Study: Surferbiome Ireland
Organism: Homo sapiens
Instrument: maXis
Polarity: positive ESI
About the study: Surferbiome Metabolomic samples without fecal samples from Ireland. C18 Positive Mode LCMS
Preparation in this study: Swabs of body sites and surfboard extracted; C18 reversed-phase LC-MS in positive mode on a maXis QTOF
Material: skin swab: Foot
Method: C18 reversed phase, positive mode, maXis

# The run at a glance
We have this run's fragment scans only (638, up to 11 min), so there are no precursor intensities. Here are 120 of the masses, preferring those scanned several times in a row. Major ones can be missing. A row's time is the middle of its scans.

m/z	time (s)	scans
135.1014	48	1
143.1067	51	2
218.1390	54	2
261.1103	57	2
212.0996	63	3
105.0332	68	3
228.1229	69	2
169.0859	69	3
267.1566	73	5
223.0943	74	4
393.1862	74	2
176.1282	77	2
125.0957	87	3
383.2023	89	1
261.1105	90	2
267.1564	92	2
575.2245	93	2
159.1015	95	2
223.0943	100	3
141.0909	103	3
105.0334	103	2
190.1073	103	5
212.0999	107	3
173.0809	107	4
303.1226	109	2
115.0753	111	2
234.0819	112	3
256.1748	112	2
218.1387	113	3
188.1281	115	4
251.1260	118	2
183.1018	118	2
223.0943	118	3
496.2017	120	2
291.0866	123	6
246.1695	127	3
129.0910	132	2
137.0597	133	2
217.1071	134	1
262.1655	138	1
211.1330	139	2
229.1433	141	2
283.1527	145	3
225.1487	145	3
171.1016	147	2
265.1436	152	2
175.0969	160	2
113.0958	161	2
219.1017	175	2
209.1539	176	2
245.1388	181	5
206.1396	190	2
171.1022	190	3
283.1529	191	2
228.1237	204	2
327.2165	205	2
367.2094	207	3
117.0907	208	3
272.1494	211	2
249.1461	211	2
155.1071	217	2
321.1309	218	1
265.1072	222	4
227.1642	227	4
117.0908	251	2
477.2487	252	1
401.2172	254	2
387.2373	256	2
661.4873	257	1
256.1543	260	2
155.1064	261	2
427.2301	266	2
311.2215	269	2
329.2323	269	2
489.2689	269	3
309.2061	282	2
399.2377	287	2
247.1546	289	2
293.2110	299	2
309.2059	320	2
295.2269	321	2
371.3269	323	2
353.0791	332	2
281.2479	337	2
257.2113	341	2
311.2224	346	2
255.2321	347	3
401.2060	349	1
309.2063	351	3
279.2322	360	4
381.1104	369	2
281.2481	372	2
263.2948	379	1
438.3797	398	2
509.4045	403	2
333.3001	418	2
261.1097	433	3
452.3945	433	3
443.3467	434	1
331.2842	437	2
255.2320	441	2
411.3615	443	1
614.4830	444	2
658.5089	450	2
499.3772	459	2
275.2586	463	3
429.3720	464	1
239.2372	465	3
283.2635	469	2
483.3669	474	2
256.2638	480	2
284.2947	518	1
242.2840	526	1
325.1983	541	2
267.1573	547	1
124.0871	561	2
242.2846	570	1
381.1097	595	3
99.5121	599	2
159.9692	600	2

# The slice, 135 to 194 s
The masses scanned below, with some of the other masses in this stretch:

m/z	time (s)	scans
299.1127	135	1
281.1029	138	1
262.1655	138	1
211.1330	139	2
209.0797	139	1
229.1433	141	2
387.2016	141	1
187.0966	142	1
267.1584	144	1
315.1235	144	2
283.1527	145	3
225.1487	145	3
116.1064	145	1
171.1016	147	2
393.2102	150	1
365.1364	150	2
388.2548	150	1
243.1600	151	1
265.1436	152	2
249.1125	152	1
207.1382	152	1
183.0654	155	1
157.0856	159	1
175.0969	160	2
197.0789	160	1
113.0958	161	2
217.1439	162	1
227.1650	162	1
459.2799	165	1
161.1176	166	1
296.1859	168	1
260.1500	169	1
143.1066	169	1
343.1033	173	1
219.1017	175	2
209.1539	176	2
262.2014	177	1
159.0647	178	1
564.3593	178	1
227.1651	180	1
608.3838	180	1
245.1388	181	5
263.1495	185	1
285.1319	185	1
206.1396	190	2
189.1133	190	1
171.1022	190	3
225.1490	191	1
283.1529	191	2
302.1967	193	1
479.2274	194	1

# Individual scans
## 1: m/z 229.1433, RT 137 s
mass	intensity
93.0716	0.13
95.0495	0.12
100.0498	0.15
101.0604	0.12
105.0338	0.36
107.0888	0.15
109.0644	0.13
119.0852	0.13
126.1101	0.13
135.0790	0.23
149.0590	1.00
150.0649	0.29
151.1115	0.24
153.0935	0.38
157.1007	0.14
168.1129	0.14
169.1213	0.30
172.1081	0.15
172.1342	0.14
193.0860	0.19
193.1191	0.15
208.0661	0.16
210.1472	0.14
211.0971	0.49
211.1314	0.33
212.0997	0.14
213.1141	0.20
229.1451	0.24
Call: Best ion formula, uncertain: C12H21O4+.

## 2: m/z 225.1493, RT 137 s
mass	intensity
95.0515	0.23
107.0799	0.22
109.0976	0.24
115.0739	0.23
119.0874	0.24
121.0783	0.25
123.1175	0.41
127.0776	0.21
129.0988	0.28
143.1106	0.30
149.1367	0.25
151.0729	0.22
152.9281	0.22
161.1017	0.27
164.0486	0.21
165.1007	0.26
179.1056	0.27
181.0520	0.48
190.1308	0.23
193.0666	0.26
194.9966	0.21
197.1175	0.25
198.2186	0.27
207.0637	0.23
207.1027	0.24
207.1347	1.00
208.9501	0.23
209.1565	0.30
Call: Best ion formula, uncertain: C13H21O3+. Some main peaks are unassigned, so the spectrum may be mixed.

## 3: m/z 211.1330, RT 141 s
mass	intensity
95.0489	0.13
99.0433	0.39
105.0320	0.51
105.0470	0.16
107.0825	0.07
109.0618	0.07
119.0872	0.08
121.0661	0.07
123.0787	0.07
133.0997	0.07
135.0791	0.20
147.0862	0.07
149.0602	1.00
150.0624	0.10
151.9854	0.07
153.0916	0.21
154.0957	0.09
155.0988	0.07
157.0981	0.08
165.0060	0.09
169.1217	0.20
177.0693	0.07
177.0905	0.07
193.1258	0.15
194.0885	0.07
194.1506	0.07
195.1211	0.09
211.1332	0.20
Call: Ion C12H19O3+, likely [M+H]+ of C12H18O3; structure open. A better scan would help confirm this. (p = 0.89).
Peaks:
- 211.1332 C12H19O3+ (precursor)
- 177.0905 C11H13O2+
- 169.1217 C10H17O2+ (loss of C2H2O)
- 153.0916 C9H13O2+ (loss of C3H6O)
- 149.0602 C9H9O2+
- 99.0433 C5H7O2+ (loss of C7H12O)
- 95.0489 C6H7O+ (loss of C6H12O2)

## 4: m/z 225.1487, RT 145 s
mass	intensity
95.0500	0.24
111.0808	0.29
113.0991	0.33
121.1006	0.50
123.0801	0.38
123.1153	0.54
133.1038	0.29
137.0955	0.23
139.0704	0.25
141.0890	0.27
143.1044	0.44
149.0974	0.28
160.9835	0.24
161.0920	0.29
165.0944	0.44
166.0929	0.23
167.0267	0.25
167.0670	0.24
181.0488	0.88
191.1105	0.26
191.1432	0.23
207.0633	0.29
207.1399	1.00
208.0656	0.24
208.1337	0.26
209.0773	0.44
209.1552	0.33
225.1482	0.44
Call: The ion is C13H21O3+. Some main peaks are unassigned, so the spectrum may be mixed.

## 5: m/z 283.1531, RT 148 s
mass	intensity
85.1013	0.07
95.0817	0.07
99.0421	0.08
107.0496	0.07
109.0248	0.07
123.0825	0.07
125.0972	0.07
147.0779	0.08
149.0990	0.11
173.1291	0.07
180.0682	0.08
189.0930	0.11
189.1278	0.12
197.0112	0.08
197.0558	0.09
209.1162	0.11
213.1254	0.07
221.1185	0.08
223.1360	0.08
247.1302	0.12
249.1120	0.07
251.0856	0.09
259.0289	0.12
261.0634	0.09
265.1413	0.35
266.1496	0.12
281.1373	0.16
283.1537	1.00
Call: Precursor loses H2O to 265.1413, 2 H2O to 247.1302. Small ions: 107.0496 C7H7O+, 85.1013 C6H13+.

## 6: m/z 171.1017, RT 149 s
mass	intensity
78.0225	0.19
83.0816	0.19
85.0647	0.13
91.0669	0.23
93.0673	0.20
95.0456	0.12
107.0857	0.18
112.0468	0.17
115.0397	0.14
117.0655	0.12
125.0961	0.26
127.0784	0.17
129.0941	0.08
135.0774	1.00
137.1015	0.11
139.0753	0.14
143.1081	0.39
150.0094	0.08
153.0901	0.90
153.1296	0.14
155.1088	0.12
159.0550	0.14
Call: Ion C9H15O3+, likely [M+H]+ of C9H14O3; structure open.

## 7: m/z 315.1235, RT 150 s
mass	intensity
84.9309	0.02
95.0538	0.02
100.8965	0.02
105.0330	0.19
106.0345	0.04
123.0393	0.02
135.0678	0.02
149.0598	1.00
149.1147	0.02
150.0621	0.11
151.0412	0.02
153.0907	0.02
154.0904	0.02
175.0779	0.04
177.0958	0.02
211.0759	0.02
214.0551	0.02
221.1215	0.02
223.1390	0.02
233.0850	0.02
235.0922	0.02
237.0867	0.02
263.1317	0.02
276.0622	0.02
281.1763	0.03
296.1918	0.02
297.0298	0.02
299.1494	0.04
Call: Ion C18H19O5+, likely [M+H]+ of C18H18O5; structure open. A better scan would help confirm this. (p = 0.77).
Peaks:
- 149.0598 C9H9O2+ (loss of C9H10O3)
- 105.0330 C7H5O+
Ranked candidates for C18H18O5 [M+H]+:
- Diethylene glycol dibenzoate, O=C(OCCOCCOC(=O)c1ccccc1)c1ccccc1 (28%)
- something else (72%)

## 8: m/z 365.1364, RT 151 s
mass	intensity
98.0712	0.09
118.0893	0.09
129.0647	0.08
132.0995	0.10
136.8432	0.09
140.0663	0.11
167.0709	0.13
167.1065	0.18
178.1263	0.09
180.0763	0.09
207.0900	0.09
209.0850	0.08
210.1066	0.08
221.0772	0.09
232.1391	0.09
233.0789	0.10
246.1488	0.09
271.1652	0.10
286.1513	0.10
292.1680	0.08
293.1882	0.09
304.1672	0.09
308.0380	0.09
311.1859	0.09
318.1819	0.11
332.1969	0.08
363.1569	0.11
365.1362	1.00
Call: Best ion formula, uncertain: C20H22NaO5+. This ion alone may not settle the call.

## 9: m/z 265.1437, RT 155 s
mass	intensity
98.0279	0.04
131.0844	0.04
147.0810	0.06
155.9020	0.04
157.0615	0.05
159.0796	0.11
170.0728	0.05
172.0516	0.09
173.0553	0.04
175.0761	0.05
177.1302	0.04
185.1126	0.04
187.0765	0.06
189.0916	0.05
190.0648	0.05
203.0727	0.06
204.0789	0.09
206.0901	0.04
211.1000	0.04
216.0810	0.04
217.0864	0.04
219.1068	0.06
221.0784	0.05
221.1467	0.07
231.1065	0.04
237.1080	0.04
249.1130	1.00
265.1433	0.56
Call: Best ion formula, uncertain: C15H21O4+. (p = 0.89).
Peaks:
- 265.1433 C15H21O4+ (precursor)
- 249.1130 C14H17O4+ (loss of CH4)
- 217.0864 C13H13O3+
- 189.0916 C12H13O2+ (loss of C3H8O2)
- 187.0765 C12H11O2+
- 175.0761 C11H11O2+ (loss of C4H10O2)
- 159.0796 C11H11O+ (loss of C4H10O3)
- 147.0810 C10H11O+ (loss of C5H10O3)

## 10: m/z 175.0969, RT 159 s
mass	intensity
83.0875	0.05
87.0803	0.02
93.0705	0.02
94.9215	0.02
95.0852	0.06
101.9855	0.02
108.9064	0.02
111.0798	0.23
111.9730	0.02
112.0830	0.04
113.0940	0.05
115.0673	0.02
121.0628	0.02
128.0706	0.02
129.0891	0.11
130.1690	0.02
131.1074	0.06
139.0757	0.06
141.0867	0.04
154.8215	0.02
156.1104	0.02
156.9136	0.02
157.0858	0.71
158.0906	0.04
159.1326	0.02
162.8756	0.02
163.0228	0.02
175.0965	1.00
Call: Tentatively Suberic acid, O=C(O)CCCCCCC(=O)O (C8H14O4, [M+H]+). A better scan would help confirm this. (p = 0.56).
Peaks:
- 175.0965 C8H15O4+ (precursor)
- 157.0858 C8H13O3+ (loss of H2O)
- 139.0757 C8H11O2+ (loss of 2 H2O)
- 131.1074 C7H15O2+ (loss of CO2)
- 111.0798 C7H11O+ (loss of CH2O2 + H2O)
- 95.0852 C7H11+ (loss of CH4O4)
Ranked candidates for C8H14O4 [M+H]+:
- Suberic acid, O=C(O)CCCCCCC(=O)O (56%)
- something else (44%)

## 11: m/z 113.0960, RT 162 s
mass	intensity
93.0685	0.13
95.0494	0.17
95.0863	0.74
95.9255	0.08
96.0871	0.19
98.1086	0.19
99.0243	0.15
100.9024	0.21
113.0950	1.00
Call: Ion C7H13O+, likely [M+H]+ of C7H12O; structure open.

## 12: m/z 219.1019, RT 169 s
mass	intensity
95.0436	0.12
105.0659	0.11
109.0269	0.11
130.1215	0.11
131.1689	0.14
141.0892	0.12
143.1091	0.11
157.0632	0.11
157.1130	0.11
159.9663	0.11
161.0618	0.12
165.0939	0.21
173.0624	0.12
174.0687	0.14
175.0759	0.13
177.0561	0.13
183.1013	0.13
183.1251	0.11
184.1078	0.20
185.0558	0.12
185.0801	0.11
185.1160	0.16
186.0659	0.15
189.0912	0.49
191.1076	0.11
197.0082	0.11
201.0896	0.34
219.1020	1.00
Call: The ion is C13H15O3+.

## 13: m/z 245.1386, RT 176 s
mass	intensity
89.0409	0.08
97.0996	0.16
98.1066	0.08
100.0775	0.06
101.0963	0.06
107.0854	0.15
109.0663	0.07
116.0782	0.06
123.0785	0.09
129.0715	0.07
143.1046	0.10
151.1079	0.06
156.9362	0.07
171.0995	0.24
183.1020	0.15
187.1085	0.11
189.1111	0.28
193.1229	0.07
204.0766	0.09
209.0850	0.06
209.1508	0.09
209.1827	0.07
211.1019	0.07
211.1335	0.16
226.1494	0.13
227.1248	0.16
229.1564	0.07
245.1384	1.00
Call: Best ion formula, uncertain: C12H21O5+.

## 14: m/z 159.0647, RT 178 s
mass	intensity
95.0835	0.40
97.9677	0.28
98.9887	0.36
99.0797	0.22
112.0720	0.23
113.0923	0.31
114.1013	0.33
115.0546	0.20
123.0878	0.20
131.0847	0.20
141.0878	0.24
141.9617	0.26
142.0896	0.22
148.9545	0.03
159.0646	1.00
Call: Best ion formula, uncertain: C7H11O4+. A better scan would help confirm this. Some main peaks are unassigned, so the spectrum may be mixed.

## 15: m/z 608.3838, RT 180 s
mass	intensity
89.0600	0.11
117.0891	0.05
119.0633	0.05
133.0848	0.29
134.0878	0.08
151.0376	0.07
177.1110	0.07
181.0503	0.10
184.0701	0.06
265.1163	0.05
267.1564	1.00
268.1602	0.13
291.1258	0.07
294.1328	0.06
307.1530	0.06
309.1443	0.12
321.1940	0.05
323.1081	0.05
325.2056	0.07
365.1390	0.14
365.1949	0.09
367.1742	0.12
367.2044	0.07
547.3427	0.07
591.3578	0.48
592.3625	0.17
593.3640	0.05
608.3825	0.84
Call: Precursor loses NH3 to 591.3578. Small ions: 89.0600 C4H9O2+.

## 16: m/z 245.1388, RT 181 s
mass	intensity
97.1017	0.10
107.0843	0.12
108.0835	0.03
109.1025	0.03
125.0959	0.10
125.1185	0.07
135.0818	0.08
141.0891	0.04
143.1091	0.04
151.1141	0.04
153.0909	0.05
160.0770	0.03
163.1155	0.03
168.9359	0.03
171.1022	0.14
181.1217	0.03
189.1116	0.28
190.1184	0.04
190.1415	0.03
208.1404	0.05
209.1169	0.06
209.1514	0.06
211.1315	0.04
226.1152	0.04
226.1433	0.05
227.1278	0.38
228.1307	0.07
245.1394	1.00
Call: The ion is C12H21O5+. A better scan would help confirm this. (p = 0.95).
Peaks:
- 245.1394 C12H21O5+ (precursor)
- 227.1278 C12H19O4+ (loss of H2O)
- 209.1169 C12H17O3+ (loss of 2 H2O)
- 189.1116 C9H17O4+ (loss of C3H4O)
- 181.1217 C11H17O2+ (loss of CH2O2 + H2O)
- 171.1022 C9H15O3+ (loss of C3H6O2)
- 153.0909 C9H13O2+ (loss of C3H8O3)
- 125.0959 C8H13O+ (loss of C4H8O4)
- 97.1017 C7H13+ (loss of C5H8O5)

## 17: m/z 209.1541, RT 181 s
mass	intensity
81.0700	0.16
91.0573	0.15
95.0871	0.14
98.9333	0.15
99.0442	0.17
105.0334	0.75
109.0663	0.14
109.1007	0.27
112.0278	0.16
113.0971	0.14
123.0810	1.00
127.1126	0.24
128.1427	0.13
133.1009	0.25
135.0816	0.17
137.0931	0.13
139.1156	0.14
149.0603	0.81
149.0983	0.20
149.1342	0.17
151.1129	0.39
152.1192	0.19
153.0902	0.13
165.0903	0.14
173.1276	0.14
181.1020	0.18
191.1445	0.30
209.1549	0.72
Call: Ion C13H21O2+, likely [M+H]+ of C13H20O2; structure open.

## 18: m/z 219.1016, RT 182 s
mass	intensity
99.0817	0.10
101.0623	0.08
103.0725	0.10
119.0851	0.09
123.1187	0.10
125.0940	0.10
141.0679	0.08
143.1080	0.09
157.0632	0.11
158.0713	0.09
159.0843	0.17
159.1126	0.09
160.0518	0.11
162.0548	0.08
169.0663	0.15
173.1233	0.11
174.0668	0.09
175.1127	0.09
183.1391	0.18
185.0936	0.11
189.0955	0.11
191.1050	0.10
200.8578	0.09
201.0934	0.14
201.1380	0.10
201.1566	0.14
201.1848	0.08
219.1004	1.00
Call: Ion C13H15O3+, likely [M+H]+ of C13H14O3; structure open.

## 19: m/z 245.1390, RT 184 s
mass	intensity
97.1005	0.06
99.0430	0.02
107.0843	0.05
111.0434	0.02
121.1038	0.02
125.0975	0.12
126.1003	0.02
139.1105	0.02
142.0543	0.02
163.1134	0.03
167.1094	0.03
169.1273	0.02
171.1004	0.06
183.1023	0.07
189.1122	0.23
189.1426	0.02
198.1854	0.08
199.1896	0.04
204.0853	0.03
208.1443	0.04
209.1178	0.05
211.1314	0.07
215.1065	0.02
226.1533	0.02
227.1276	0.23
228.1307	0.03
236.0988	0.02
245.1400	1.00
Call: Best ion formula, uncertain: C12H21O5+. A better scan would help confirm this.

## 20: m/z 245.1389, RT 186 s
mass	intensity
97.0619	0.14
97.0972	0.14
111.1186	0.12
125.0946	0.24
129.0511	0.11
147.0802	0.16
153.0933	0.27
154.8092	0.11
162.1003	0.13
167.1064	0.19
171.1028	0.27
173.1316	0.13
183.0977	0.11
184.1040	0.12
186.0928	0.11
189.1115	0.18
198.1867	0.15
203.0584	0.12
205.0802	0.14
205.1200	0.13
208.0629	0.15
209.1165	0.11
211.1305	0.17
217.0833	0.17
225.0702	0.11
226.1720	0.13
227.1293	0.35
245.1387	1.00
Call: Best ion formula, uncertain: C12H21O5+. Some main peaks are unassigned, so the spectrum may be mixed.

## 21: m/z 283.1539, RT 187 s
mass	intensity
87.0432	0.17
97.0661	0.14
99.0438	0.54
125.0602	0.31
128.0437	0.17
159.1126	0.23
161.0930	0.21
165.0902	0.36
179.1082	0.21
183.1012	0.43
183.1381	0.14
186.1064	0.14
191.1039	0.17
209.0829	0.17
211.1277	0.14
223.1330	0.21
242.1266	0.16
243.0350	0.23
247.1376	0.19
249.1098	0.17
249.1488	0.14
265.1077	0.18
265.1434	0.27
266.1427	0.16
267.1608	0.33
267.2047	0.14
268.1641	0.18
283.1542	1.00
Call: The ion is C15H23O5+.

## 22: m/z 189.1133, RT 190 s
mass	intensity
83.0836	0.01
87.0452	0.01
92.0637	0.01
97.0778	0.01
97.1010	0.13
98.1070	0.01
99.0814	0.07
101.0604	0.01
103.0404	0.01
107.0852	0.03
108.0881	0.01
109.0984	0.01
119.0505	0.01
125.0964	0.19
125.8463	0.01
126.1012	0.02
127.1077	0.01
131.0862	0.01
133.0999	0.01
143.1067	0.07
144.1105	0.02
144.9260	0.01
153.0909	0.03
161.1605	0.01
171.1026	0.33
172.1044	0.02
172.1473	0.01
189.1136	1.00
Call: [M+H]+, C9H16O4, O=C(O)CCCCCCCC(=O)O, Azelaic acid [level 2]. Compound class: Fatty Acyls.
Peaks:
- 189.1136 C9H17O4+ (precursor)
- 171.1026 C9H15O3+ (loss of H2O)
- 153.0909 C9H13O2+ (loss of 2 H2O)
- 143.1067 C8H15O2+ (loss of CH2O2)
- 125.0964 C8H13O+ (loss of CH2O2 + H2O)
- 107.0852 C8H11+
- 97.1010 C7H13+ (loss of C2H4O4)

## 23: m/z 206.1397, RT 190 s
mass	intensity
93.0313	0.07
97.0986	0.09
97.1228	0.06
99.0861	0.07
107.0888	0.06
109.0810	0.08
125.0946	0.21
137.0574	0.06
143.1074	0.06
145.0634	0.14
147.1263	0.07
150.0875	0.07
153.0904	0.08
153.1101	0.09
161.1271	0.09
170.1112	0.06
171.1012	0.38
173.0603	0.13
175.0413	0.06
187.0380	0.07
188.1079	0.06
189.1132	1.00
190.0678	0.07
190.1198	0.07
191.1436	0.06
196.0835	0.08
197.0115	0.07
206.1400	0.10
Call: Comes out with scan 22, and together they fit one molecule, C9H16O4, as [M+H]+ there and [M+NH4]+ here. That would make the ion C9H20NO4+.
Peaks:
- 206.1400 C9H20NO4+ (precursor)
- 189.1132 C9H17O4+ (loss of NH3)
- 171.1012 C9H15O3+ (loss of H2O + NH3)
- 153.0904 C9H13O2+ (loss of 2 H2O + NH3)
- 143.1074 C8H15O2+ (loss of CH5NO2)

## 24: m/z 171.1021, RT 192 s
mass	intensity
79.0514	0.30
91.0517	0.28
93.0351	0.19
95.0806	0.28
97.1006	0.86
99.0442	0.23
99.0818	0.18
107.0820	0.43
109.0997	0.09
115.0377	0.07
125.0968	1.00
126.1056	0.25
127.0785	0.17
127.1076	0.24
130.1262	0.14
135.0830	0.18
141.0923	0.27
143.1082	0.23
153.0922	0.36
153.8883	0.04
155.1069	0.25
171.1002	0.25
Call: Appears at about the same time as scan 22, and together they fit one molecule, C9H16O4, as [M+H]+ there and [M+H-H2O]+ here. The ion is then C9H15O3+.

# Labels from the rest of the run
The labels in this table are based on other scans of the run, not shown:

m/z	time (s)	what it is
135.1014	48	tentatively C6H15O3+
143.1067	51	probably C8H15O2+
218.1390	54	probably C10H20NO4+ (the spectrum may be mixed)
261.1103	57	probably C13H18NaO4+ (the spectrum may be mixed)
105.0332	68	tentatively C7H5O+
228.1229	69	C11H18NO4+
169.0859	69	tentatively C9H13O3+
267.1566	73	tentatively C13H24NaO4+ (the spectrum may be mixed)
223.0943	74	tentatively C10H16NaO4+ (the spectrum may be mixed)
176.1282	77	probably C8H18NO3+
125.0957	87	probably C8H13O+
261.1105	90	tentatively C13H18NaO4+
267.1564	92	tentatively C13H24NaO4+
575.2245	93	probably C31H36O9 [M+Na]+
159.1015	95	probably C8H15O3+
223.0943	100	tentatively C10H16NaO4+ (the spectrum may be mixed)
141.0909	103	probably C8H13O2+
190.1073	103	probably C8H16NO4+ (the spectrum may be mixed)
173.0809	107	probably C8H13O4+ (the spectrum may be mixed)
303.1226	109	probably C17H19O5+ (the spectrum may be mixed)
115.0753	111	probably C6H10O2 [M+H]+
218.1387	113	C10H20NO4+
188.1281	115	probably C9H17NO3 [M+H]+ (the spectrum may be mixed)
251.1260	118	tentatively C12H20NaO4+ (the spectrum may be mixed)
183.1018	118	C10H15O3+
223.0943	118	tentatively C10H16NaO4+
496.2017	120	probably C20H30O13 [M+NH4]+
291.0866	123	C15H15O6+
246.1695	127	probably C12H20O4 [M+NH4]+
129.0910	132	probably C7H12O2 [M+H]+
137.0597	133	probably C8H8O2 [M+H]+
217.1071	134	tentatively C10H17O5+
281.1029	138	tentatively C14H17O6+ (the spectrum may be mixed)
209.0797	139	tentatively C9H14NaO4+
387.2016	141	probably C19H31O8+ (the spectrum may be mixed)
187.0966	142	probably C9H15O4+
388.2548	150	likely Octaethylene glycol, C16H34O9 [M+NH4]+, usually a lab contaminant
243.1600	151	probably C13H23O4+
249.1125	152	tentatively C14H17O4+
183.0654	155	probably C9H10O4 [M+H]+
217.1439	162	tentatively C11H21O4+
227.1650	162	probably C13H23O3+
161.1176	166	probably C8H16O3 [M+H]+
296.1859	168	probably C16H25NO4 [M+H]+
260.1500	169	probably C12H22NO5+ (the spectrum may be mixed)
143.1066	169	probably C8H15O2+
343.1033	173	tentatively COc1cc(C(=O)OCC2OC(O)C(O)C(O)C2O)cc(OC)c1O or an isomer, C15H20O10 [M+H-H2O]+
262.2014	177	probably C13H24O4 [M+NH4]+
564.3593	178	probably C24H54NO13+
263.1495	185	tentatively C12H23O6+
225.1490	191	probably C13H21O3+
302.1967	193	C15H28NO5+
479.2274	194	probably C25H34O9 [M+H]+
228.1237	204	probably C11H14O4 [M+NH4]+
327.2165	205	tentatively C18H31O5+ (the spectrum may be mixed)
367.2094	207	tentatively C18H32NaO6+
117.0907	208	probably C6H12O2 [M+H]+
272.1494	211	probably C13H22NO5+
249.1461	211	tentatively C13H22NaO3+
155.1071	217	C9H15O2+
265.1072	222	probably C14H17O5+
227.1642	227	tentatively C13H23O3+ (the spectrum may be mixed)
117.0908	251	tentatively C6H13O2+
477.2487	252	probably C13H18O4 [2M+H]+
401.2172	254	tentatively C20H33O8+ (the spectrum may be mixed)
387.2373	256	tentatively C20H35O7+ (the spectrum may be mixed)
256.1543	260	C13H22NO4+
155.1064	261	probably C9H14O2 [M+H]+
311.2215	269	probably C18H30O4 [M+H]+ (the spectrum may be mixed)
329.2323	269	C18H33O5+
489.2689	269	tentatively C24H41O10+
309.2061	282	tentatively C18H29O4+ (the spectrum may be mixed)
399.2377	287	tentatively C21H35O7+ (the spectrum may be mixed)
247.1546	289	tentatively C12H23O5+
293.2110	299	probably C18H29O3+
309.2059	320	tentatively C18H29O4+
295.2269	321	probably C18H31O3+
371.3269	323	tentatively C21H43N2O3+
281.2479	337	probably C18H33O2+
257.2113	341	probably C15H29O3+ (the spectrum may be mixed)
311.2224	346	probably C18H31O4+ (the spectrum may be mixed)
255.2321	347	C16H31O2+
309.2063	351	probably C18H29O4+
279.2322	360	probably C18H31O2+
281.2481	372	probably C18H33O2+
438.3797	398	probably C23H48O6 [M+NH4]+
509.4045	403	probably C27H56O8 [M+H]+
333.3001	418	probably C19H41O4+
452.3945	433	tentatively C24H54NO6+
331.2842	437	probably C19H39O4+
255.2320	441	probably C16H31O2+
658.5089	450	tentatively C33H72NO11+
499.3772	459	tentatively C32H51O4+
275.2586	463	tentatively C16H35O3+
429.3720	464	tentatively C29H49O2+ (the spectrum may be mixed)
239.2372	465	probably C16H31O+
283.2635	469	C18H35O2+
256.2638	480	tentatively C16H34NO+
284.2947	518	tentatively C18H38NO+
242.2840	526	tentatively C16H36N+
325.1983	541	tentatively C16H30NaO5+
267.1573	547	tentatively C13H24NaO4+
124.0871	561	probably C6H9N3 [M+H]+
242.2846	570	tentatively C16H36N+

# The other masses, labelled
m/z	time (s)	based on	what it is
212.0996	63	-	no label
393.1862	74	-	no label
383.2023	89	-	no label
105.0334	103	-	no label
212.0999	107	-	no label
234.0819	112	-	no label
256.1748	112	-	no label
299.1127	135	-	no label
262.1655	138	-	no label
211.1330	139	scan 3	probably C12H18O3 [M+H]+
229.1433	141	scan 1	tentatively C12H21O4+
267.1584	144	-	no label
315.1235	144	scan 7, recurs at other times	probably C18H18O5 [M+H]+ (perhaps background, or a peak's tail)
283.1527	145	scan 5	no label
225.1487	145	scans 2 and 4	tentatively C13H21O3+ (the spectrum may be mixed)
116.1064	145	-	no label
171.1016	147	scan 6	probably C9H14O3 [M+H]+
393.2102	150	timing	probably [M+Na]+ of the molecule that gives 388.2548 (likely Octaethylene glycol), usually a lab contaminant
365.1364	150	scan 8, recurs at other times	tentatively C20H22NaO5+ (perhaps background, or a peak's tail)
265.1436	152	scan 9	tentatively C15H21O4+
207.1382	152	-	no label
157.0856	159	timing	probably [M+H-H2O]+ of the molecule that gives 175.0969 (tentatively Suberic acid)
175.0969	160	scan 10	tentatively Suberic acid, C8H14O4 [M+H]+
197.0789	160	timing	probably [M+Na]+ of the molecule that gives 175.0969 (tentatively Suberic acid)
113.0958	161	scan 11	probably C7H12O [M+H]+
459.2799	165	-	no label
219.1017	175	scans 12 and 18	probably C13H14O3 [M+H]+
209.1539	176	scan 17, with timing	probably [M+H-2H2O]+ of the molecule that gives 262.2014 (C13H24O4)
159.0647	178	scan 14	tentatively C7H11O4+ (the spectrum may be mixed)
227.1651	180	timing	probably [M+H-H2O]+ of the molecule that gives 262.2014 (C13H24O4)
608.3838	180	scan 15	no label
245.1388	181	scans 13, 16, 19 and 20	tentatively C12H21O5+
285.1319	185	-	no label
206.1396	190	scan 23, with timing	probably [M+NH4]+ of the molecule that gives 189.1133 (putatively Azelaic acid)
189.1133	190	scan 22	putatively Azelaic acid, C9H16O4 [M+H]+
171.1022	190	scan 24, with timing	probably [M+H-H2O]+ of the molecule that gives 189.1133 (putatively Azelaic acid)
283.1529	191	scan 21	probably C15H23O5+
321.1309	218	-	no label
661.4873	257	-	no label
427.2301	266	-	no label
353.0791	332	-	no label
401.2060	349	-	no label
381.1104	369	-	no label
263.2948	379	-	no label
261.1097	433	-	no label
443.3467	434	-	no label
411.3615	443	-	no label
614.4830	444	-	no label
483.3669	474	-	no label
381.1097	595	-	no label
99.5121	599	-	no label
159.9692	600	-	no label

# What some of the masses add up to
- At 150 s, 2 masses probably come from one molecule, likely Octaethylene glycol (C16H34O9), usually a lab contaminant: 388.2548 [M+NH4]+ and 393.2102 [M+Na]+.
- At 160 s, 3 masses probably come from one molecule, tentatively Suberic acid (C8H14O4): 175.0969 [M+H]+, 197.0789 [M+Na]+ and 157.0856 [M+H-H2O]+.
- At 177 s, 3 masses probably come from one molecule, C13H24O4: 262.2014 [M+NH4]+, 227.1651 [M+H-H2O]+ and 209.1539 [M+H-2H2O]+.
- At 190 s, 3 masses probably come from one molecule, putatively Azelaic acid (C9H16O4): 189.1133 [M+H]+, 206.1396 [M+NH4]+ and 171.1022 [M+H-H2O]+.